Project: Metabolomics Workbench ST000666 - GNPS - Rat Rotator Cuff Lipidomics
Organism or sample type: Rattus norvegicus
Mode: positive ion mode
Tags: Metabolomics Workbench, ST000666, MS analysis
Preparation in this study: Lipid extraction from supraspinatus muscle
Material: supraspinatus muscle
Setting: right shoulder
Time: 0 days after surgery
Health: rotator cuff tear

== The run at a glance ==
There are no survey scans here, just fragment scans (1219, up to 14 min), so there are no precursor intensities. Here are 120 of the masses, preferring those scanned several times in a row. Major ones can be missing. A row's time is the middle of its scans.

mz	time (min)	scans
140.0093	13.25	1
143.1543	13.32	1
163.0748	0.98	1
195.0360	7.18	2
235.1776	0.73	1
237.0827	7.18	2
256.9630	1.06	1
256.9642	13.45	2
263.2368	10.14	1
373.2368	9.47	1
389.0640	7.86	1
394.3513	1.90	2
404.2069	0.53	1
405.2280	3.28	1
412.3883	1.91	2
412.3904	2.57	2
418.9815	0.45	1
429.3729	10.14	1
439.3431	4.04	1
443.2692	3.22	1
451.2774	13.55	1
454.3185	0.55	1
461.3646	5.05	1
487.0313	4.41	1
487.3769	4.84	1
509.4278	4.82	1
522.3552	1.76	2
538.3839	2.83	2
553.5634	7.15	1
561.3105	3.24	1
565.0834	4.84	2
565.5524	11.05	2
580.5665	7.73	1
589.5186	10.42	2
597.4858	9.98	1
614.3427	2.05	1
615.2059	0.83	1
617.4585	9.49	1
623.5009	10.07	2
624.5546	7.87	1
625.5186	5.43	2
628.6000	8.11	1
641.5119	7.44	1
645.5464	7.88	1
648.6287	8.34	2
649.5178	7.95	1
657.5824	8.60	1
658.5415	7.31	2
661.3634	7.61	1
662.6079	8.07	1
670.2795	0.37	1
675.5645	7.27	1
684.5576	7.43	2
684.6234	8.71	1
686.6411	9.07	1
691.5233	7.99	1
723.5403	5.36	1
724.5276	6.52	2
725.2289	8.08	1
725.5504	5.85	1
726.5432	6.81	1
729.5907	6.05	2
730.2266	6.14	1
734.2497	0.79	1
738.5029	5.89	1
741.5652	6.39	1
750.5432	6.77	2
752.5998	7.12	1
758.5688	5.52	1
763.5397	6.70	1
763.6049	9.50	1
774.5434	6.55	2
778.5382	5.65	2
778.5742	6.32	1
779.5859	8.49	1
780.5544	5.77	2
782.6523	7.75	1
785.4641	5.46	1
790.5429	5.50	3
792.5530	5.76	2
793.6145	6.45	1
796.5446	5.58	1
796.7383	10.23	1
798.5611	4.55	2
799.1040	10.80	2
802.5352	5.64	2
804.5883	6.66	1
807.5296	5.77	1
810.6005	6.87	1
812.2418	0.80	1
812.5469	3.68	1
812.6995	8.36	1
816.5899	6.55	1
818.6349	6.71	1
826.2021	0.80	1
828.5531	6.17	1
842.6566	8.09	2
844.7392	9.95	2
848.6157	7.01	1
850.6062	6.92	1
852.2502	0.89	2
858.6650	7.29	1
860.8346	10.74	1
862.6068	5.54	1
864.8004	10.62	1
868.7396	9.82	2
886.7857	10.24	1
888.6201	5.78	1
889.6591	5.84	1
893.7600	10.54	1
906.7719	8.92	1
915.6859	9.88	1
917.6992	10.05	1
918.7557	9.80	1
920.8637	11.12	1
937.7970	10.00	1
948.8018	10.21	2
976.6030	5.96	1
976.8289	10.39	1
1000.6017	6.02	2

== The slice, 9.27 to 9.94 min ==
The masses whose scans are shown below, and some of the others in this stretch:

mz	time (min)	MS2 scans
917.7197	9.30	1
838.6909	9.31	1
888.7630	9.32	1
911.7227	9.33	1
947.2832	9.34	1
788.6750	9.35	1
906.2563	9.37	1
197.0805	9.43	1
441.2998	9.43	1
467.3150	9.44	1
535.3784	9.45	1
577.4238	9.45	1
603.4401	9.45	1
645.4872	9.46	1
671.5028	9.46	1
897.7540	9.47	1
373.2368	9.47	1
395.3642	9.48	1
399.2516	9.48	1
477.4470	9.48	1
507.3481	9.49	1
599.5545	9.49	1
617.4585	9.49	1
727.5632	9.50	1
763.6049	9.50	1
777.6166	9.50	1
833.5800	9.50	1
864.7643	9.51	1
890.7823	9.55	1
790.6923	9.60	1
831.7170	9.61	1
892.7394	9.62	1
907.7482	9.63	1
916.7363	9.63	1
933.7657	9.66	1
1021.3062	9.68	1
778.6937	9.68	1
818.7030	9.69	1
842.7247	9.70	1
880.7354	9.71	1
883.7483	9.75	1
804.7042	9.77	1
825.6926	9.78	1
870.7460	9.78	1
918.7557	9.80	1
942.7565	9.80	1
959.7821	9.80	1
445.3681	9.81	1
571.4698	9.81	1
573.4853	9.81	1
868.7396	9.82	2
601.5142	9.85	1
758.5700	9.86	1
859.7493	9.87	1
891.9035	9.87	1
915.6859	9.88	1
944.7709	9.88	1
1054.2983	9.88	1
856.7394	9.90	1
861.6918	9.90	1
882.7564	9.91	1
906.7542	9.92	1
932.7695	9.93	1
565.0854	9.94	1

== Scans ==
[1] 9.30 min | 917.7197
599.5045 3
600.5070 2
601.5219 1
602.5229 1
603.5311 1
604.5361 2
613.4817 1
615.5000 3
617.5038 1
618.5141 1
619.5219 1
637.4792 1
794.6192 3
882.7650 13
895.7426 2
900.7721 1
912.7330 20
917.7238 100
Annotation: Ion formula C57H98NaO7+; adduct and structure open. Another ion of the same compound would help confirm this.

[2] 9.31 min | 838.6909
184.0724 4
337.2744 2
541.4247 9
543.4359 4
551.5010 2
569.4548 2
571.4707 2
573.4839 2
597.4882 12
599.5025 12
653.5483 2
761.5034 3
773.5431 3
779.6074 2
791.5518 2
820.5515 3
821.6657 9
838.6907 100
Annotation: triacylglycerol; TG 50:7; C53H88O6; [M+NH4]+.
Annotated peaks: 838.6907: precursor | 821.6657: C53H89O6+ loss of NH3 | 653.5483: C43H73O4+ | 599.5025: C39H67O4+ | 597.4882: C39H65O4+ | 571.4707: C37H63O4+ | 569.4548: C37H61O4+ | 551.5010: C35H67O4+ | 541.4247: C35H57O4+ | 337.2744: C21H37O3+

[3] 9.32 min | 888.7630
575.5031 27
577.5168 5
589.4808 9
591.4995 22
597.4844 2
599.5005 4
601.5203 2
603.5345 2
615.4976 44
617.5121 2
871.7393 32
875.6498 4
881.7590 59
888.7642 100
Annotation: Ion formula C55H102NO7+; adduct and structure open. Estimated probability 0.98. Likely class: Glycerolipids.
Annotated peaks: 888.7642: precursor | 871.7393: C55H99O7+ loss of NH3 | 617.5121: C39H69O5+ | 615.4976: C39H67O5+ | 599.5005: C39H67O4+ | 591.4995: C37H67O5+ | 589.4808: C37H65O5+ | 577.5168: C37H69O4+ | 575.5031: C37H67O4+

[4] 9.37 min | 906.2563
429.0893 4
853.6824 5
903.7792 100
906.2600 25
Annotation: Reads as siloxane background ion. This scan alone may not settle the call. Estimated probability 0.93.

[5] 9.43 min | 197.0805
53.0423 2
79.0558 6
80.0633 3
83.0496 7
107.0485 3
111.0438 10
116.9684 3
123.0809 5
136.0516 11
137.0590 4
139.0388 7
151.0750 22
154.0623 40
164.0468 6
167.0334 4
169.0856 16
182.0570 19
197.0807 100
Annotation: Ion formula C10H13O4+; adduct and structure open. Estimated probability 1.00.
Annotated peaks: 197.0807: precursor | 182.0570: C9H10O4+• | 169.0856: C9H13O3+ loss of CO | 167.0334: C8H7O4+ loss of C2H6 | 164.0468: C9H8O3+• | 154.0623: C8H10O3+• | 151.0750: C9H11O2+ loss of CH2O2 | 139.0388: C7H7O3+ loss of C3H6O | 137.0590: C8H9O2+ loss of C2H4O2 | 136.0516: C8H8O2+• | 123.0809: C8H11O+ loss of C2H2O3 | 111.0438: C6H7O2+ loss of C4H6O2 | 107.0485: C7H7O+ loss of C3H6O3 | 83.0496: C5H7O+

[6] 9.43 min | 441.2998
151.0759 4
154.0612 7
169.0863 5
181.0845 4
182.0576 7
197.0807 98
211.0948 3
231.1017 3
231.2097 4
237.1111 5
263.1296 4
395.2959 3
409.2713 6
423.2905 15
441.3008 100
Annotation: Best ion formula, uncertain: C28H41O4+. Estimated probability 0.53.
Candidates for C28H40O4 [M+H]+, with the chance of each: CCCCCC=CCC=CCC=CCC=CCCCC1=C(C)C(=O)C(OC)=C(OC)C1=O: 0.30 | something else: 0.70
Annotated peaks: 441.3008: precursor | 423.2905: C28H39O3+ loss of H2O | 237.1111: C13H17O4+ | 231.2097: C17H27+ | 197.0807: C10H13O4+ | 169.0863: C9H13O3+ | 151.0759: C9H11O2+

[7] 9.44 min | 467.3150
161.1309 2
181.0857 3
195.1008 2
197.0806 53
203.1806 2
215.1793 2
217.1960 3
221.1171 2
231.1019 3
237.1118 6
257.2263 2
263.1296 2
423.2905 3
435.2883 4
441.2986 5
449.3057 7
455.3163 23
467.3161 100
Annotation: Formula only (level 4): ion C30H43O4+; adduct uncertain.
Annotated peaks: 467.3161: precursor | 449.3057: C30H41O3+ loss of H2O | 441.2986: C28H41O4+ loss of C2H2 | 435.2883: C29H39O3+ loss of CH4O | 423.2905: C28H39O3+ loss of C2H4O | 257.2263: C19H29+ | 237.1118: C13H17O4+ | 231.1019: C14H15O3+ | 217.1960: C16H25+ | 215.1793: C16H23+ | 197.0806: C10H13O4+ | 181.0857: C10H13O3+

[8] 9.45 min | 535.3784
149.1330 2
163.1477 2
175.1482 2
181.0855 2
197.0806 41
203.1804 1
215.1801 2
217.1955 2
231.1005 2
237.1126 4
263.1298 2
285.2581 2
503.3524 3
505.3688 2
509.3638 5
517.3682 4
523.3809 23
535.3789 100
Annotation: The ion is best explained as C35H51O4+.
Annotated peaks: 535.3789: precursor | 517.3682: C35H49O3+ loss of H2O | 509.3638: C33H49O4+ loss of C2H2 | 505.3688: C34H49O3+ loss of CH2O | 503.3524: C34H47O3+ loss of CH4O | 237.1126: C13H17O4+ | 231.1005: C14H15O3+ | 197.0806: C10H13O4+ | 181.0855: C10H13O3+

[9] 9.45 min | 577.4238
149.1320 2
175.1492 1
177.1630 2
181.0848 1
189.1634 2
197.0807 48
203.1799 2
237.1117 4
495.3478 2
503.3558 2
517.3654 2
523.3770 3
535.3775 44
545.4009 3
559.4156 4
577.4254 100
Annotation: Ranked ion formulas (unconfirmed): C38H57O4+, score 0.80. Under C38H57O4+: peaks explained: 559.4156 C38H55O3+, 545.4009 C37H53O3+, 535.3775 C35H51O4+, 523.3770 C34H51O4+, 237.1117 C13H17O4+, 197.0807 C10H13O4+. Neutral losses: C3H6 to 535.3775.

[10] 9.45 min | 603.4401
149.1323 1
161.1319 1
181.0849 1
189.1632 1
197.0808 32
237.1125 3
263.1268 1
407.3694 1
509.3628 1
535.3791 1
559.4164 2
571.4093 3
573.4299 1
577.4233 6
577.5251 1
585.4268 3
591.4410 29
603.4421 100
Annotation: Ranked ion formulas (unconfirmed): C40H59O4+, score 0.85. If right, neutral C40H58O4, [M+H]+. Under C40H59O4+: fragment formulas: 577.4233 C38H57O4+, 559.4164 C38H55O3+, 237.1125 C13H17O4+, 197.0808 C10H13O4+, 149.1323 C11H17+.

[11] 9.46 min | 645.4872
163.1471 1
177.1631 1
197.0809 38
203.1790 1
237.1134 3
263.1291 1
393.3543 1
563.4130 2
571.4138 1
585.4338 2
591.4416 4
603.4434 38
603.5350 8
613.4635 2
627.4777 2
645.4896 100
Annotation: Best ion formula, uncertain: C43H65O4+. Estimated probability 0.65. Likely class: Prenol lipids.
Annotated peaks: 645.4896: precursor | 627.4777: C43H63O3+ loss of H2O | 613.4635: C42H61O3+ loss of CH4O | 603.4434: C40H59O4+ loss of C3H6 | 591.4416: C39H59O4+ loss of C4H6 | 237.1134: C13H17O4+ | 197.0809: C10H13O4+

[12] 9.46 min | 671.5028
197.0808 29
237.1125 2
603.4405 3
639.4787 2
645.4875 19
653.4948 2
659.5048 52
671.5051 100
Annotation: Ranked ion formulas (unconfirmed): C45H67O4+, score 0.80. If right, neutral C45H66O4, [M+H]+. Under C45H67O4+: assigned ions: 645.4875 C43H65O4+, 603.4405 C40H59O4+, 237.1125 C13H17O4+, 197.0808 C10H13O4+.

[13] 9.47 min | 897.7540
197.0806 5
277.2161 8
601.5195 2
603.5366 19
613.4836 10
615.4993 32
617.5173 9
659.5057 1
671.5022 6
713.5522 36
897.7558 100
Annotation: Best ion formula, uncertain: C57H101O7+. Another ion of the same compound would help confirm this. Estimated probability 0.75.
Annotated peaks: 897.7558: precursor | 617.5173: C39H69O5+ | 615.4993: C39H67O5+ | 613.4836: C39H65O5+ | 603.5366: C39H71O4+ | 601.5195: C39H69O4+ | 277.2161: C18H29O2+ | 197.0806: C10H13O4+

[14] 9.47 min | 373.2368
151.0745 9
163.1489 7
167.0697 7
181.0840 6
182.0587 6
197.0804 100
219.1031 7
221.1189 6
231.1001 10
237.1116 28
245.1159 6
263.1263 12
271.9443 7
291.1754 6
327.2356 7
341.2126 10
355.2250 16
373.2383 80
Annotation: Ion formula C23H33O4+; adduct and structure open. Estimated probability 0.98.
Candidates for C23H32O4 [M+H]+, with the chance of each: Metachromin T, COc1cc(OC)c2c(c1O)C=CC(C)(CCC1(C)CCC=C(C)C1C)O2: 0.05 | CC=C(CC1=C(C)C(=O)C(OC)=C(OC)C1=O)CC(C)(C)CC=C1CC1C: 0.04 | COC1=CC(=O)C(OC)=C(CC2(C)C(C)CCC3(C)C(C)=CCCC32)C1=O: 0.03 | something else: 0.88
Annotated peaks: 373.2383: precursor | 355.2250: C23H31O3+ loss of H2O | 341.2126: C22H29O3+ loss of CH4O | 291.1754: C21H23O+ | 237.1116: C13H17O4+ | 197.0804: C10H13O4+ | 167.0697: C9H11O3+ | 163.1489: C12H19+ | 151.0745: C9H11O2+

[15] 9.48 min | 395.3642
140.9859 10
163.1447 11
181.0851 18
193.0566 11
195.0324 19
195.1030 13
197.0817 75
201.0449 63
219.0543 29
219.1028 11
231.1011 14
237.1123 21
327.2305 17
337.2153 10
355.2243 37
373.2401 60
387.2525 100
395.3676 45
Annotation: Unknown.

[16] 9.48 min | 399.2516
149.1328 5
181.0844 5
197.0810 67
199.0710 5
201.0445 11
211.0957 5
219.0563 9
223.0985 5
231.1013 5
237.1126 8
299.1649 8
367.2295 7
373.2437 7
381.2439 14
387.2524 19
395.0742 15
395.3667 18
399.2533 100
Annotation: Ion formula C25H35O4+; adduct and structure open. Estimated probability 0.98.
Candidates for C25H34O4 [M+H]+, with the chance of each: COC1=C(OC)C(=O)C(CCCCCCCCCCc2ccccc2)=C(C)C1=O: 0.47 | something else: 0.53
Annotated peaks: 399.2533: precursor | 381.2439: C25H33O3+ loss of H2O | 299.1649: C19H23O3+ | 237.1126: C13H17O4+ | 231.1013: C14H15O3+ | 211.0957: C11H15O4+ | 197.0810: C10H13O4+ | 149.1328: C11H17+

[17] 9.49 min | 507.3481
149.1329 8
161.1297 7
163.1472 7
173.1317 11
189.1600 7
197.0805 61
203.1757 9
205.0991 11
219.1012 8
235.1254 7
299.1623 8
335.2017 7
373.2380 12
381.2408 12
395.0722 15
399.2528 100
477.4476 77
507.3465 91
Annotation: Low-mass fragments fit 173.1317 C13H17+, 149.1329 C11H17+.

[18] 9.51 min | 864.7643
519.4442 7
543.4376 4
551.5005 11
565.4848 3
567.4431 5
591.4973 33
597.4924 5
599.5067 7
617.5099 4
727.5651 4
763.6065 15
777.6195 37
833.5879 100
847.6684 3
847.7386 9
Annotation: Best ion formula, uncertain: C53H102NO7+.

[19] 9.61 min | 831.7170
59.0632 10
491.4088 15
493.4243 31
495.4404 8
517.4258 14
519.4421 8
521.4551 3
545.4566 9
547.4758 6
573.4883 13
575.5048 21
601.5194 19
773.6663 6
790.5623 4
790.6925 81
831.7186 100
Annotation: Best ion formula, uncertain: C51H95N2O6+. Another ion of the same compound would help confirm this. Estimated probability 0.55.
Annotated peaks: 831.7186: precursor | 790.6925: C49H92NO6+ loss of C2H3N | 773.6663: C49H89O6+ loss of C2H6N2 | 601.5194: C39H69O4+ | 575.5048: C37H67O4+ | 573.4883: C37H65O4+ | 545.4566: C35H61O4+ | 519.4421: C33H59O4+ | 517.4258: C33H57O4+ | 495.4404: C31H59O4+ | 493.4243: C31H57O4+ | 491.4088: C31H55O4+

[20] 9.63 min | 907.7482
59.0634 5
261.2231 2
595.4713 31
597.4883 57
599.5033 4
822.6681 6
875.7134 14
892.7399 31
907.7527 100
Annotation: Best ion formula, uncertain: C57H99N2O6+. Another ion of the same compound would help confirm this. Estimated probability 0.69.
Annotated peaks: 907.7527: precursor | 599.5033: C39H67O4+ | 597.4883: C39H65O4+

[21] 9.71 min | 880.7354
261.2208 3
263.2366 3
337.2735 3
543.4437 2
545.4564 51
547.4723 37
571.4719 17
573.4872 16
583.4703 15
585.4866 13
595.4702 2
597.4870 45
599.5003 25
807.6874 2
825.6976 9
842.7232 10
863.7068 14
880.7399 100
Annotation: Best ion formula, uncertain: C56H98NO6+. Estimated probability 0.66.
Annotated peaks: 880.7399: precursor | 842.7232: C53H96NO6+ loss of C3H2 | 825.6976: C53H93O6+ loss of C3H5N | 807.6874: C53H91O5+ loss of C3H7NO | 597.4870: C39H65O4+ | 585.4866: C38H65O4+ | 583.4703: C38H63O4+ | 573.4872: C37H65O4+ | 571.4719: C37H63O4+ | 547.4723: C35H63O4+ | 545.4564: C35H61O4+ | 337.2735: C21H37O3+ | 263.2366: C18H31O+ | 261.2208: C18H29O+

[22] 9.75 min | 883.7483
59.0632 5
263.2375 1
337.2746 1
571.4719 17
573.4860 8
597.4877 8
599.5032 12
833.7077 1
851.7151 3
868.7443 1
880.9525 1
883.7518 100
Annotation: Best ion formula, uncertain: C55H99N2O6+. Another ion of the same compound would help confirm this. Estimated probability 0.87.
Annotated peaks: 883.7518: precursor | 599.5032: C39H67O4+ | 597.4877: C39H65O4+ | 571.4719: C37H63O4+ | 337.2746: C21H37O3+ | 263.2375: C18H31O+

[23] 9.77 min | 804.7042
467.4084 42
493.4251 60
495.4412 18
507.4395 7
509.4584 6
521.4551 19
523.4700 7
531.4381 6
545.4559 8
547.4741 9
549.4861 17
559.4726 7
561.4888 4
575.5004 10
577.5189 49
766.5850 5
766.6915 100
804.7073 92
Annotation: Best ion formula, uncertain: C50H94NO6+. Estimated probability 0.89.
Annotated peaks: 804.7073: precursor | 766.6915: C47H92NO6+ loss of C3H2 | 577.5189: C37H69O4+ | 561.4888: C36H65O4+ | 559.4726: C36H63O4+ | 549.4861: C35H65O4+ | 547.4741: C35H63O4+ | 545.4559: C35H61O4+ | 531.4381: C34H59O4+ | 523.4700: C33H63O4+ | 521.4551: C33H61O4+ | 509.4584: C32H61O4+ | 507.4395: C32H59O4+ | 495.4412: C31H59O4+ | 493.4251: C31H57O4+ | 467.4084: C29H55O4+

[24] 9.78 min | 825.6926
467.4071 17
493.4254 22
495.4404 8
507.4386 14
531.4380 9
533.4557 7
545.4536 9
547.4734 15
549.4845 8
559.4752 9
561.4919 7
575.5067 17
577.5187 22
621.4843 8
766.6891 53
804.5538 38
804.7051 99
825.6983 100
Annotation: Best ion formula, uncertain: C51H94NaO6+. This scan alone may not settle the call.

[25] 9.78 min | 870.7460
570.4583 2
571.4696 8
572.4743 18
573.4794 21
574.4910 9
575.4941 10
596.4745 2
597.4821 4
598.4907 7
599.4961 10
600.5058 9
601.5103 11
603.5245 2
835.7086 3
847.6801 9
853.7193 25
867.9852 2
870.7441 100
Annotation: Ion formula C55H98NO6+; adduct and structure open. The selected precursor is its M+2 isotope peak.

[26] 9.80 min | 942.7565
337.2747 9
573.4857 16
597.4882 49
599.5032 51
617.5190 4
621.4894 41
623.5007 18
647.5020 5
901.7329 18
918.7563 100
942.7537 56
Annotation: Ion formula C61H100NO6+; adduct and structure open. Estimated probability 0.97. Likely class: Glycerolipids.
Annotated peaks: 942.7537: precursor | 901.7329: C59H97O6+ loss of C2H3N | 647.5020: C43H67O4+ | 623.5007: C41H67O4+ | 621.4894: C41H65O4+ | 599.5032: C39H67O4+ | 597.4882: C39H65O4+ | 573.4857: C37H65O4+ | 337.2747: C21H37O3+

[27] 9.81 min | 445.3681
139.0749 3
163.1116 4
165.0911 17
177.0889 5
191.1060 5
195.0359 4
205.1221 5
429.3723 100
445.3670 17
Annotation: Ion formula C29H49O3+; adduct and structure open. This scan alone may not settle the call.

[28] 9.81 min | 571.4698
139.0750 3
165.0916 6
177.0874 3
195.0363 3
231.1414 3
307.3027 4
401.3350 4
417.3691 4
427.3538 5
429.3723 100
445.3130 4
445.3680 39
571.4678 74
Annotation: Ranked ion formulas (unconfirmed): C35H64NaO4+, score 0.09. Low-mass fragments fit 165.0916 C10H13O2+.

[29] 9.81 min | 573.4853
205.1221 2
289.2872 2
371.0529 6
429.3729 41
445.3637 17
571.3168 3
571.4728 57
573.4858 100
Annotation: Ranked ion formulas (unconfirmed): C37H65O4+, score 0.15.

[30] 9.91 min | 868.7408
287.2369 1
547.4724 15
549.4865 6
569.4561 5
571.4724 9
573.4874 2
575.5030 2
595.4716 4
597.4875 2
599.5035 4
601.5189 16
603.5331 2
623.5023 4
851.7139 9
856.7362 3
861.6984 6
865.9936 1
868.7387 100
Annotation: Level 3: TG 52:6 | C55H94O6 | [M+NH4]+.
Annotated peaks: 868.7387: precursor | 851.7139: C55H95O6+ loss of NH3 | 623.5023: C41H67O4+ | 603.5331: C39H71O4+ | 601.5189: C39H69O4+ | 599.5035: C39H67O4+ | 597.4875: C39H65O4+ | 595.4716: C39H63O4+ | 575.5030: C37H67O4+ | 573.4874: C37H65O4+ | 571.4724: C37H63O4+ | 569.4561: C37H61O4+ | 549.4865: C35H65O4+ | 547.4724: C35H63O4+ | 287.2369: C20H31O+

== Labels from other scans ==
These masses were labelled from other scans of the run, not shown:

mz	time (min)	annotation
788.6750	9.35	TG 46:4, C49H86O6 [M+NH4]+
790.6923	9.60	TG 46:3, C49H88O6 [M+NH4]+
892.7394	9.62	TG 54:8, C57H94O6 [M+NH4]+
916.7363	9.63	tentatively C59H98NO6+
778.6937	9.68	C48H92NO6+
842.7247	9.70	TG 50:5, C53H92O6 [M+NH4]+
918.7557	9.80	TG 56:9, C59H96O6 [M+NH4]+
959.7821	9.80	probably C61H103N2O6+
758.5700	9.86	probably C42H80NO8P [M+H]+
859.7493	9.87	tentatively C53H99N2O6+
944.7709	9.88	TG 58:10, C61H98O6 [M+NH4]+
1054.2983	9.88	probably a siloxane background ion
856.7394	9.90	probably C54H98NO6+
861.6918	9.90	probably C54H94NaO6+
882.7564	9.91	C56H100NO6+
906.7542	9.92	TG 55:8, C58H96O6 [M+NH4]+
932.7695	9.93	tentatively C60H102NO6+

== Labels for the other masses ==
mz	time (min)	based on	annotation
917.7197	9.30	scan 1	probably C57H98NaO7+
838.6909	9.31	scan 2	TG 50:7, C53H88O6 [M+NH4]+
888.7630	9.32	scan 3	C55H102NO7+
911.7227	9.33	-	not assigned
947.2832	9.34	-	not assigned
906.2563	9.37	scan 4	probably a siloxane background ion
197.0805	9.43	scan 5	C10H13O4+
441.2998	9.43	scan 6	tentatively C28H41O4+
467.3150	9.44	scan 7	C30H43O4+
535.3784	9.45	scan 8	C35H51O4+
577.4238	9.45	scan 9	not assigned
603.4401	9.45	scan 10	not assigned
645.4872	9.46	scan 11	tentatively C43H65O4+
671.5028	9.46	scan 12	not assigned
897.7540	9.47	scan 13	tentatively C57H101O7+
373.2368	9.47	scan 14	C23H33O4+
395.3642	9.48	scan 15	not assigned
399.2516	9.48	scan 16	C25H35O4+
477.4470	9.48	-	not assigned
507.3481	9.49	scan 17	not assigned
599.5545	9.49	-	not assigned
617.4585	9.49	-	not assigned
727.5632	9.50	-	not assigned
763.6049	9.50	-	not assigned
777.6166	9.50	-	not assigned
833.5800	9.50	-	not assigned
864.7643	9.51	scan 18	tentatively C53H102NO7+
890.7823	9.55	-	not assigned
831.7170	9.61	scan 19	tentatively C51H95N2O6+
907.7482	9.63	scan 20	tentatively C57H99N2O6+
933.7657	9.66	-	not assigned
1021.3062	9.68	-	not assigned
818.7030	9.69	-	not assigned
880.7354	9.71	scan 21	tentatively C56H98NO6+
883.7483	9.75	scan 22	tentatively C55H99N2O6+
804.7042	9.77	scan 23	tentatively C50H94NO6+
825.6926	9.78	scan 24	tentatively C51H94NaO6+
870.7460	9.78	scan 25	perhaps an isotope peak of C55H98NO6+
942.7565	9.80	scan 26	C61H100NO6+
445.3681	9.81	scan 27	probably C29H49O3+
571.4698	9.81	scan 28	not assigned
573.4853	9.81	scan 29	not assigned
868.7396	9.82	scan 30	TG 52:6, C55H94O6 [M+NH4]+
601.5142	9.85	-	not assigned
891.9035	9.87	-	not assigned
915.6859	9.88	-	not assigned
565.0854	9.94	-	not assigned